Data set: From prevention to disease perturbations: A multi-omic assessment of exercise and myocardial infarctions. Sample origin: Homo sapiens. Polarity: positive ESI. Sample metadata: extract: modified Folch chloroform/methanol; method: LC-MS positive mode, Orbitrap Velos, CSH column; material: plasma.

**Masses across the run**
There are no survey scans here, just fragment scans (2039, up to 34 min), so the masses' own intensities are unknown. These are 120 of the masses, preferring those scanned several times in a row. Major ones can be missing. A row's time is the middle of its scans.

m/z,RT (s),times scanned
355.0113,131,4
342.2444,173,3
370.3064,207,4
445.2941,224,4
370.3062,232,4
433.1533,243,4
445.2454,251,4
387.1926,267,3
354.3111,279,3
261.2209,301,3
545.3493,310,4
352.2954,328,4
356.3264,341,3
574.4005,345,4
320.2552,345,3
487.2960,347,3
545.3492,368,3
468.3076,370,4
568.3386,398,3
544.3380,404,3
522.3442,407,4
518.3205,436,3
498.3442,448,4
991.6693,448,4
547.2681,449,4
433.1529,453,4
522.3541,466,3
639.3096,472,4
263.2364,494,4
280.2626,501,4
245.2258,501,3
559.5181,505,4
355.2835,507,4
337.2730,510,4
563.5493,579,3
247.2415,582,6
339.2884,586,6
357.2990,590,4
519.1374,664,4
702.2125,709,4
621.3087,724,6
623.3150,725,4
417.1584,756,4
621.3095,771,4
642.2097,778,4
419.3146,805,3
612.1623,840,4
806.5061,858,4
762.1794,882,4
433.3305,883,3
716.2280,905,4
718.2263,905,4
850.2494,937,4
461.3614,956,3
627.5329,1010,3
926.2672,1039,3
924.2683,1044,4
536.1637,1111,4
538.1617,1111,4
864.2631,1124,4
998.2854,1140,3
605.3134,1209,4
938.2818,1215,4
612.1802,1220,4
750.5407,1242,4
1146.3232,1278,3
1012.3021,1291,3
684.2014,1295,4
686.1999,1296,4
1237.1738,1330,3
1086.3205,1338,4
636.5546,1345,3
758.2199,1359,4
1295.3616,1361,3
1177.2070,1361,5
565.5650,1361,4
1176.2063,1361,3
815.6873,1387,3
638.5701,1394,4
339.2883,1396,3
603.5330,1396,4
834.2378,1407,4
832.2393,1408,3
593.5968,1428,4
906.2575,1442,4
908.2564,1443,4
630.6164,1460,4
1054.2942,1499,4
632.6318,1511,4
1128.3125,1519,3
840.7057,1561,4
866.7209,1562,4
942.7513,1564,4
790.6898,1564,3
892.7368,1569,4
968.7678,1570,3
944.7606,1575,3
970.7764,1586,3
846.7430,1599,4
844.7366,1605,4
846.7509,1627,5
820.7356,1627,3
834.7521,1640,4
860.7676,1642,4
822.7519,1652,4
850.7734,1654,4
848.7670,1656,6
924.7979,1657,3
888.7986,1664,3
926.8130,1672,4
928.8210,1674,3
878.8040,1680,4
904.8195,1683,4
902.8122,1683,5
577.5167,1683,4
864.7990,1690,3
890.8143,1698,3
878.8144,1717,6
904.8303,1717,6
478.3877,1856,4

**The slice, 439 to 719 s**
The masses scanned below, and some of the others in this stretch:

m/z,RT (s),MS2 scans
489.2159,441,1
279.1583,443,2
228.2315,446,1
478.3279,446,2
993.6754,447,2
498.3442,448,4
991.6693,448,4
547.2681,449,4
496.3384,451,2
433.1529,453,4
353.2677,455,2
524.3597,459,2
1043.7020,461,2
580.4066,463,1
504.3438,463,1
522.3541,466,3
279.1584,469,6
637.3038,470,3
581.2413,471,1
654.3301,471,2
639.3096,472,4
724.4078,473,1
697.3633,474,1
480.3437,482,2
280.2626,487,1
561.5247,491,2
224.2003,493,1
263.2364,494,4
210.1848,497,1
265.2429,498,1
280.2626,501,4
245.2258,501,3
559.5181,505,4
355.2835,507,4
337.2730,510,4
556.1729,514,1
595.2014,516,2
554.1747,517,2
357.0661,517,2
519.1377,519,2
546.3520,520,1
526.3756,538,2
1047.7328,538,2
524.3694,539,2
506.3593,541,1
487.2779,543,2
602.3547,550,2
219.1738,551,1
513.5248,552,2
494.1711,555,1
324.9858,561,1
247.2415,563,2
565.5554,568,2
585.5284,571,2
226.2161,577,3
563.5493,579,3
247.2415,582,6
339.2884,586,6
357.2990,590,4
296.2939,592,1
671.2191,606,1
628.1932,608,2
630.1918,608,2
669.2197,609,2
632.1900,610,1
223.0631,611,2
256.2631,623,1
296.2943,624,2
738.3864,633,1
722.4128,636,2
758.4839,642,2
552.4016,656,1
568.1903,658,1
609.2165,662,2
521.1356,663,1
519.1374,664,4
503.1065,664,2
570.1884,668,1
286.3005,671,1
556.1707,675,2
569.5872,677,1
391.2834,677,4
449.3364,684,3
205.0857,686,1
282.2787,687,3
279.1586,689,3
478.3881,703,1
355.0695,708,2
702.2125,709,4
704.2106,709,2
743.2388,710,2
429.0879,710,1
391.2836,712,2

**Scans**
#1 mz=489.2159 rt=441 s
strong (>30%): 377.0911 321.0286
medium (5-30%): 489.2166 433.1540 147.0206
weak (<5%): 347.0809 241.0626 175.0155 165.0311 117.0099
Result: Losses from the precursor: C4H8 to 433.1540. Tentative formulas, best first: C23H39O7P2+ 0.15. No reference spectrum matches.

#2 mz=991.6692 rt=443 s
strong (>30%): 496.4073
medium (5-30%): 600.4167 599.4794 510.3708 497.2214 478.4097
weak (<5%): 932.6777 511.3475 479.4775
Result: Ion formula C48H101N2O14P2+; adduct and structure open. A better scan would help confirm this. Estimated probability 0.95.
Peak formulas, by exact mass: 600.4167 C29H64NO7P2+; 599.4794 C35H68O5P+; 478.4097 C26H56NO6+

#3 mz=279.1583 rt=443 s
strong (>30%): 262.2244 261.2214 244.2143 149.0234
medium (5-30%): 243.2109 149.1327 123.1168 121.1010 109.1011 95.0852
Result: C16H23O4+; most likely C16H22O4 as [M+H]+. No structure assigned.

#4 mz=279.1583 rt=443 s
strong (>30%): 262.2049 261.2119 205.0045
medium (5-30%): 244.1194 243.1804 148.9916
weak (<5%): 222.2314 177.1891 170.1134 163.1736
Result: Ion formula C16H23O4+; adduct and structure open. A better scan would help confirm this. Much of the strong signal is not assigned to this ion.

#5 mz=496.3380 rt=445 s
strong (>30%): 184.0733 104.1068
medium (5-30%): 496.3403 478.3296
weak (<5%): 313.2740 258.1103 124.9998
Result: [M+H]+ of LPC 16:0, C24H50NO7P (rule-based lipid annotation).
Peak formulas, by exact mass: 496.3403 C24H51NO7P+ precursor; 478.3296 C24H49NO6P+ loss of H2O; 313.2740 C19H37O3+; 184.0733 C5H15NO4P+; 104.1068 C5H14NO+

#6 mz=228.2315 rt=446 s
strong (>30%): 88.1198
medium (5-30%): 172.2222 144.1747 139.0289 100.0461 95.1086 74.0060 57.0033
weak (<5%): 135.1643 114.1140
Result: Ion formula probably C14H30NO+. A better scan would help confirm this.

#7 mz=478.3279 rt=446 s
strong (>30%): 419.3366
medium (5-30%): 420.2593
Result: Ion formula C24H49NO6P+; adduct and structure open. A better scan would help confirm this.

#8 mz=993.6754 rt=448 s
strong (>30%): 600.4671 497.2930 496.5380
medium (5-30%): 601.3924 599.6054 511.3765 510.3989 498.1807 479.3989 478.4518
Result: Ion formula probably C48H101N2O14P2+. The selected precursor is its M+2 isotope peak.

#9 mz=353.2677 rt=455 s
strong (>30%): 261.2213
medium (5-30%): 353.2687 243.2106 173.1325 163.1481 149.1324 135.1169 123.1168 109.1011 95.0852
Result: A weak lead: MG 18:3, C21H36O4, [M+H]+. Estimated probability 0.56.
Peak formulas, by exact mass: 353.2687 C21H37O4+ precursor; 261.2213 C18H29O+ loss of C3H8O3; 243.2106 C18H27+; 173.1325 C13H17+; 163.1481 C12H19+; 149.1324 C11H17+; 135.1169 C10H15+; 123.1168 C9H15+; 109.1011 C8H13+; 95.0852 C7H11+

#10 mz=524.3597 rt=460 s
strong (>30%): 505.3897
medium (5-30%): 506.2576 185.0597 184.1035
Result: Ion formula probably C26H53NO7P+. The selected precursor is its M+2 isotope peak.

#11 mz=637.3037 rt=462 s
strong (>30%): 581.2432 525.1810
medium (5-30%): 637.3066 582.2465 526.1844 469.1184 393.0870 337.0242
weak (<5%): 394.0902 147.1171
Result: Ion formula probably C33H51O8P2+. Estimated probability 0.58.
Ranked candidates for C33H50O8P2 [M+H]+: 47% CC(C)(C)c1ccc(OP2(=O)OCC3(CO2)COP(=O)(Oc2ccc(C(C)(C)C)cc2C(C)(C)C)OC3)c(C(C)(C)C)c1; 53% other
Peak formulas, by exact mass: 637.3066 C33H51O8P2+ precursor; 581.2432 C29H43O8P2+ loss of C4H8; 525.1810 C25H35O8P2+; 469.1184 C21H27O8P2+; 393.0870 C15H23O8P2+; 337.0242 C11H15O8P2+

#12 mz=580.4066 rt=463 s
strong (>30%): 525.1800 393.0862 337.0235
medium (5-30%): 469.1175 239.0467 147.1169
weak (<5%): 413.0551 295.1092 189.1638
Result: Ion formula probably C28H59N3O7P+. A better scan would help confirm this. Much of the strong signal is not assigned to this ion.

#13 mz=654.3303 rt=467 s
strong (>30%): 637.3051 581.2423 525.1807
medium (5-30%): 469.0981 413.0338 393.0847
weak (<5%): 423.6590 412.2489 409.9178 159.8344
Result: Ion formula probably C33H54NO8P2+. Estimated probability 0.58.
Ranked candidates for C33H50O8P2 [M+NH4]+: 33% CC(C)(C)c1ccc(OP2(=O)OCC3(CO2)COP(=O)(Oc2ccc(C(C)(C)C)cc2C(C)(C)C)OC3)c(C(C)(C)C)c1; 67% other
Peak formulas, by exact mass: 637.3051 C33H51O8P2+ loss of NH3; 581.2423 C29H43O8P2+ loss of C4H11N; 525.1807 C25H35O8P2+; 393.0847 C15H23O8P2+

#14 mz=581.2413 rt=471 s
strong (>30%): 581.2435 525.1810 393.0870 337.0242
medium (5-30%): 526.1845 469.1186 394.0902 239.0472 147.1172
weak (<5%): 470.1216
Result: Losses from the precursor: C4H8 to 525.1810. By mass alone: 147.1172 C11H15+. No confident formula. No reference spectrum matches.

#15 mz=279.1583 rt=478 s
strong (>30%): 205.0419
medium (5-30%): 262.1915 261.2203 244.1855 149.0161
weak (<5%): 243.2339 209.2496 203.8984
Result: Ion formula probably C16H23O4+. A better scan would help confirm this. Much of the strong signal is not assigned to this ion.

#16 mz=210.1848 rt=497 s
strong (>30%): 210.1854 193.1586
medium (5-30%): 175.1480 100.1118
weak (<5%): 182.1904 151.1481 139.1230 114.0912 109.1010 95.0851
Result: A weak lead: FA 13:2 amide, C13H23NO, [M+H]+. Estimated probability 0.66.
Peak formulas, by exact mass: 210.1854 C13H24NO+ precursor; 193.1586 C13H21O+ loss of NH3; 182.1904 C12H24N+ loss of CO; 175.1480 C13H19+ loss of H2O + NH3; 151.1481 C11H19+ loss of C2H5NO; 114.0912 C6H12NO+ loss of C7H12; 109.1010 C8H13+; 100.1118 C6H14N+; 95.0851 C7H11+

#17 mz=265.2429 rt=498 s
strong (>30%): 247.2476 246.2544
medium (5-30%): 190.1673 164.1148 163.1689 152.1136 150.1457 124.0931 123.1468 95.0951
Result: Ion formula probably C18H31O+. The selected precursor is its M+2 isotope peak.

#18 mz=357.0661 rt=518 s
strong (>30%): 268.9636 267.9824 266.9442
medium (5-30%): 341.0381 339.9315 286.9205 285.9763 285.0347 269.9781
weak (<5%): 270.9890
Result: Likely inorganic or metal-containing ion. Estimated probability 0.65.

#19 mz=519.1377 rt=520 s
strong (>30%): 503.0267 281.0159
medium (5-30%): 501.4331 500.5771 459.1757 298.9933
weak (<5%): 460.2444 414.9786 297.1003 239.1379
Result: Likely siloxane background ion. A better scan would help confirm this. Estimated probability 0.93.

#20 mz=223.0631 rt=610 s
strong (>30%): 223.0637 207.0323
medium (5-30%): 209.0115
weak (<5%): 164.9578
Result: Likely siloxane background ion. Estimated probability 0.95.

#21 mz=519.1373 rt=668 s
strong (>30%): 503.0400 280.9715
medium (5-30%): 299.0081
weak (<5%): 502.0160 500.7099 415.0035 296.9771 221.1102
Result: Likely siloxane background ion. A better scan would help confirm this. Estimated probability 0.93.

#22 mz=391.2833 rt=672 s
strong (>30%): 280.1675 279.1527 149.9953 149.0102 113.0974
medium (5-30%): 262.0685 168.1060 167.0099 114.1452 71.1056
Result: Ion formula probably C24H39O4+. Much of the strong signal is not assigned to this ion.

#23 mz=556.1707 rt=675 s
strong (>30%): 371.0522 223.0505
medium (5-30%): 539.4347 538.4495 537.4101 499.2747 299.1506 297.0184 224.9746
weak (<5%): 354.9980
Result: Tentative formulas, best first: C25H31N3NaO8S+ 0.11. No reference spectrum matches.

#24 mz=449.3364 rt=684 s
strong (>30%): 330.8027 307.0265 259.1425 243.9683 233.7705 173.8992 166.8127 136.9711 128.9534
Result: Ion formula probably C26H45N2O4+. A better scan would help confirm this.

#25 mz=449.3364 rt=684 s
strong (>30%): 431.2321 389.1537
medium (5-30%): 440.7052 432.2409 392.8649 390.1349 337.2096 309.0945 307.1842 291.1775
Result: Ion formula probably C26H45N2O4+. A better scan would help confirm this. Much of the strong signal is not assigned to this ion.

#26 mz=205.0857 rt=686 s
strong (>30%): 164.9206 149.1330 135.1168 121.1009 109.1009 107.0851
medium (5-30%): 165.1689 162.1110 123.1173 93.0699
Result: Ion formula probably C12H13O3+. The call may need more than this one scan.

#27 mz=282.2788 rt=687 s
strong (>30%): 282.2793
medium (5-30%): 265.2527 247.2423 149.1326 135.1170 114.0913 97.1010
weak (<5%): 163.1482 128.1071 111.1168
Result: A weak lead: FA 18:1 amide, C18H35NO, [M+H]+. Estimated probability 0.61.
Peak formulas, by exact mass: 282.2793 C18H36NO+ precursor; 265.2527 C18H33O+ loss of NH3; 247.2423 C18H31+ loss of H2O + NH3; 149.1326 C11H17+; 135.1170 C10H15+; 128.1071 C7H14NO+; 114.0913 C6H12NO+; 111.1168 C8H15+; 97.1010 C7H13+

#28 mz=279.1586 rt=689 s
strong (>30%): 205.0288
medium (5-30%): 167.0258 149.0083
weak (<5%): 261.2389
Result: Ion formula probably C16H23O4+. Much of the strong signal is not assigned to this ion.

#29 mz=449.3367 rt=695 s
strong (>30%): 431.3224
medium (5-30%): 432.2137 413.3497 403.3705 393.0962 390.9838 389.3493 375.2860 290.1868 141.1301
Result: Ion formula probably C26H45N2O4+.

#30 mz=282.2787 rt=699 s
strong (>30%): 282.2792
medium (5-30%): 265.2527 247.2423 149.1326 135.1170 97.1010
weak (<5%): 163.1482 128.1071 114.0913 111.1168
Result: A weak lead: FA 18:1 amide, C18H35NO, [M+H]+. Estimated probability 0.61.
Peak formulas, by exact mass: 282.2792 C18H36NO+ precursor; 265.2527 C18H33O+ loss of NH3; 247.2423 C18H31+ loss of H2O + NH3; 149.1326 C11H17+; 135.1170 C10H15+; 128.1071 C7H14NO+; 114.0913 C6H12NO+; 111.1168 C8H15+; 97.1010 C7H13+

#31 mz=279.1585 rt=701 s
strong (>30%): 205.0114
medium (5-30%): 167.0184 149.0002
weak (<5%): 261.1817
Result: Ion formula probably C16H23O4+. Much of the strong signal is not assigned to this ion.

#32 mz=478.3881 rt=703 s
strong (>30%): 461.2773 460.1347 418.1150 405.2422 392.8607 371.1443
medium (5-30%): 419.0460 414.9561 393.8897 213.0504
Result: Ion formula probably C29H52NO4+. Much of the strong signal is not assigned to this ion.

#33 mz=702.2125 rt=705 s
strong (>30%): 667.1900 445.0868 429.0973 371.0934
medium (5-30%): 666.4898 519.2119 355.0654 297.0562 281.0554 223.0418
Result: Likely siloxane background ion. A better scan would help confirm this. Estimated probability 0.93.

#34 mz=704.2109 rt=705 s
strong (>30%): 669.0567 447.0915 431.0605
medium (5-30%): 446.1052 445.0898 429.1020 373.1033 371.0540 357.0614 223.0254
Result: Likely siloxane background ion. A better scan would help confirm this. Estimated probability 0.93.

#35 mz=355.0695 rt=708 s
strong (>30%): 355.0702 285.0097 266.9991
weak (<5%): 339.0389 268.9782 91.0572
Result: Likely siloxane background ion. Estimated probability 0.95.

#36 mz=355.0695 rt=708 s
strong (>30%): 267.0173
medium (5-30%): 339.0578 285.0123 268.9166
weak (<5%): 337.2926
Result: Likely siloxane background ion. A better scan would help confirm this. Estimated probability 0.93.

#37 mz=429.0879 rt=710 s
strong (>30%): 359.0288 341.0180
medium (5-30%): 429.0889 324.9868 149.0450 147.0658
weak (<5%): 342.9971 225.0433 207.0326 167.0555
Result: Likely siloxane background ion. Estimated probability 0.95.

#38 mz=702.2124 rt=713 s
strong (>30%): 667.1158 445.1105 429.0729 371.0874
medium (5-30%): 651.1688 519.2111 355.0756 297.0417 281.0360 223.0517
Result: Likely siloxane background ion. A better scan would help confirm this. Estimated probability 0.93.

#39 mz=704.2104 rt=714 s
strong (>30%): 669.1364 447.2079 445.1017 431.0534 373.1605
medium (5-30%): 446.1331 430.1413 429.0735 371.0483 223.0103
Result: Likely siloxane background ion. A better scan would help confirm this. Estimated probability 0.93.

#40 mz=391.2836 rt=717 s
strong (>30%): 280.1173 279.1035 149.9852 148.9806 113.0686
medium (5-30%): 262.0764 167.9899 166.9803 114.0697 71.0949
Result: Ion formula C24H39O4+; adduct and structure open. A better scan would help confirm this. Much of the strong signal is not assigned to this ion.

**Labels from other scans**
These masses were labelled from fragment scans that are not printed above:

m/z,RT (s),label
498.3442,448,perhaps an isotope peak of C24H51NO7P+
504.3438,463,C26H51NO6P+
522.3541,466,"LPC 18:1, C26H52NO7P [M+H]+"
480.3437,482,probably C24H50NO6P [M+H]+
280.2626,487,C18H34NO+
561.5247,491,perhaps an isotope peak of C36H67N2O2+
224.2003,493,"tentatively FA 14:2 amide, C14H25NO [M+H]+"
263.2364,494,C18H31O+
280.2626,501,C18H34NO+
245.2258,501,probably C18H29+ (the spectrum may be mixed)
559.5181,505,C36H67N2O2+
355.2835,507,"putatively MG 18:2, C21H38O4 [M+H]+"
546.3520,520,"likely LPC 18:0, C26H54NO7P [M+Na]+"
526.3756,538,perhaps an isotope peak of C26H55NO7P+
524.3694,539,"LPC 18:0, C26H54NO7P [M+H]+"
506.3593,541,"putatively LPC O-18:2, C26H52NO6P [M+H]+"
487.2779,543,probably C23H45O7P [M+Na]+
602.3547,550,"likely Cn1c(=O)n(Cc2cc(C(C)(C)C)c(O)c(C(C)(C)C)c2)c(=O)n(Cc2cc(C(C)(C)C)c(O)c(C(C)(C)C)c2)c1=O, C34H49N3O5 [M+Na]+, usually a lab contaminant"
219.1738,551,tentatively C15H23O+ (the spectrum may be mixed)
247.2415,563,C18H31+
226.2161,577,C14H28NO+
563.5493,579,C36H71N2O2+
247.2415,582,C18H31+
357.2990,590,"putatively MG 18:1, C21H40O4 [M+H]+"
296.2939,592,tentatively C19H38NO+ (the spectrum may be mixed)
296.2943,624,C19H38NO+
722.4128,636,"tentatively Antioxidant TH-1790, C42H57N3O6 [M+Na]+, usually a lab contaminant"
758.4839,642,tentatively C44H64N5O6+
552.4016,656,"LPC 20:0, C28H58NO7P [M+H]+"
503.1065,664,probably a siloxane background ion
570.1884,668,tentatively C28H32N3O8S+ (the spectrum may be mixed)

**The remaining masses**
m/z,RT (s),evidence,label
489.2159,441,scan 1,unknown
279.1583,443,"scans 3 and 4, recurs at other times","probably C16H22O4 [M+H]+ (perhaps background, or a peak's tail)"
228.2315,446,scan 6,tentatively C14H30NO+
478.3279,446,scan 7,probably C24H49NO6P+
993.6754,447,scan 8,perhaps an isotope peak of C48H101N2O14P2+
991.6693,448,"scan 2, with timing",probably [2M+H]+ of the molecule that gives 496.3384 (LPC 16:0)
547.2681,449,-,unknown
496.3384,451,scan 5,"LPC 16:0, C24H50NO7P [M+H]+"
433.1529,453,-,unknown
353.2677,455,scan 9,"tentatively MG 18:3, C21H36O4 [M+H]+"
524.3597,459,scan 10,perhaps an isotope peak of C26H53NO7P+
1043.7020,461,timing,probably [2M+H]+ of the molecule that gives 522.3541 (LPC 18:1)
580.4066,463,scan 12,tentatively C28H59N3O7P+ (the spectrum may be mixed)
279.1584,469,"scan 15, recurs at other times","tentatively C16H23O4+ (the spectrum may be mixed) (perhaps background, or a peak's tail)"
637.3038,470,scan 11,tentatively C33H51O8P2+
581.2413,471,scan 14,unknown
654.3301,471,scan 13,tentatively C33H54NO8P2+
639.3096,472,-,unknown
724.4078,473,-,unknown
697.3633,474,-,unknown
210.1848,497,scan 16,"tentatively FA 13:2 amide, C13H23NO [M+H]+"
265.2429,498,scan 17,perhaps an isotope peak of C18H31O+
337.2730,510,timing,probably [M+H-H2O]+ of the molecule that gives 355.2835 (putatively MG 18:2)
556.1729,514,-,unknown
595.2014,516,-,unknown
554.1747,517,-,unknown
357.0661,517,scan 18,probably an inorganic or metal-containing ion
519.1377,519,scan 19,probably a siloxane background ion
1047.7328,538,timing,probably [2M+H]+ of the molecule that gives 524.3694 (LPC 18:0)
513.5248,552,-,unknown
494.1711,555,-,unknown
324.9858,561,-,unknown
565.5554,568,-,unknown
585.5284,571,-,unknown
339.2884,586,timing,probably [M+H-H2O]+ of the molecule that gives 357.2990 (putatively MG 18:1)
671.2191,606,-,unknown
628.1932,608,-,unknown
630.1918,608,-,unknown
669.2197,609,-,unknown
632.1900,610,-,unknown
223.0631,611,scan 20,probably a siloxane background ion
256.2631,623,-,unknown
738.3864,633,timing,"probably [M+K]+ of the molecule that gives 722.4128 (tentatively Antioxidant TH-1790), usually a lab contaminant"
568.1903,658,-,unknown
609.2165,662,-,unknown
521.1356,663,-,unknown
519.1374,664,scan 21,probably a siloxane background ion
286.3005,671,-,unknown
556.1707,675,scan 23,unknown
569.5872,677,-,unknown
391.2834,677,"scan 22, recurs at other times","tentatively C24H39O4+ (the spectrum may be mixed) (perhaps background, or a peak's tail)"
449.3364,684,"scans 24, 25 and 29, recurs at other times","tentatively C26H45N2O4+ (perhaps background, or a peak's tail)"
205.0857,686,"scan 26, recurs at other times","tentatively C12H13O3+ (perhaps background, or a peak's tail)"
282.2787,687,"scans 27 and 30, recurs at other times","tentatively FA 18:1 amide, C18H35NO [M+H]+, usually a lab contaminant (perhaps background, or a peak's tail)"
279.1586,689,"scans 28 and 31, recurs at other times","tentatively C16H23O4+ (the spectrum may be mixed) (perhaps background, or a peak's tail)"
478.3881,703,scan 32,tentatively C29H52NO4+ (the spectrum may be mixed)
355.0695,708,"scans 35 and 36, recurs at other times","probably a siloxane background ion (perhaps background, or a peak's tail)"
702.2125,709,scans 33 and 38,probably a siloxane background ion
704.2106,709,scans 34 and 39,probably a siloxane background ion
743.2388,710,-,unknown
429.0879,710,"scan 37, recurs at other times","probably a siloxane background ion (perhaps background, or a peak's tail)"
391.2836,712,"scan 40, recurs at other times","probably C24H39O4+ (the spectrum may be mixed) (perhaps background, or a peak's tail)"

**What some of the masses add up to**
- At 451 s, 2 masses probably come from one molecule, LPC 16:0 (C24H50NO7P): 496.3384 [M+H]+ and 991.6693 [2M+H]+.
- At 466 s, 2 masses probably come from one molecule, LPC 18:1 (C26H52NO7P): 522.3541 [M+H]+ and 1043.7020 [2M+H]+.
- At 507 s, 2 masses probably come from one molecule, putatively MG 18:2 (C21H38O4): 355.2835 [M+H]+ and 337.2730 [M+H-H2O]+.
- At 539 s, 2 masses probably come from one molecule, LPC 18:0 (C26H54NO7P): 524.3694 [M+H]+ and 1047.7328 [2M+H]+.
- At 590 s, 2 masses probably come from one molecule, putatively MG 18:1 (C21H40O4): 357.2990 [M+H]+ and 339.2884 [M+H-H2O]+.
- At 636 s, 2 masses probably come from one molecule, tentatively Antioxidant TH-1790 (C42H57N3O6), usually a lab contaminant: 722.4128 [M+Na]+ and 738.3864 [M+K]+.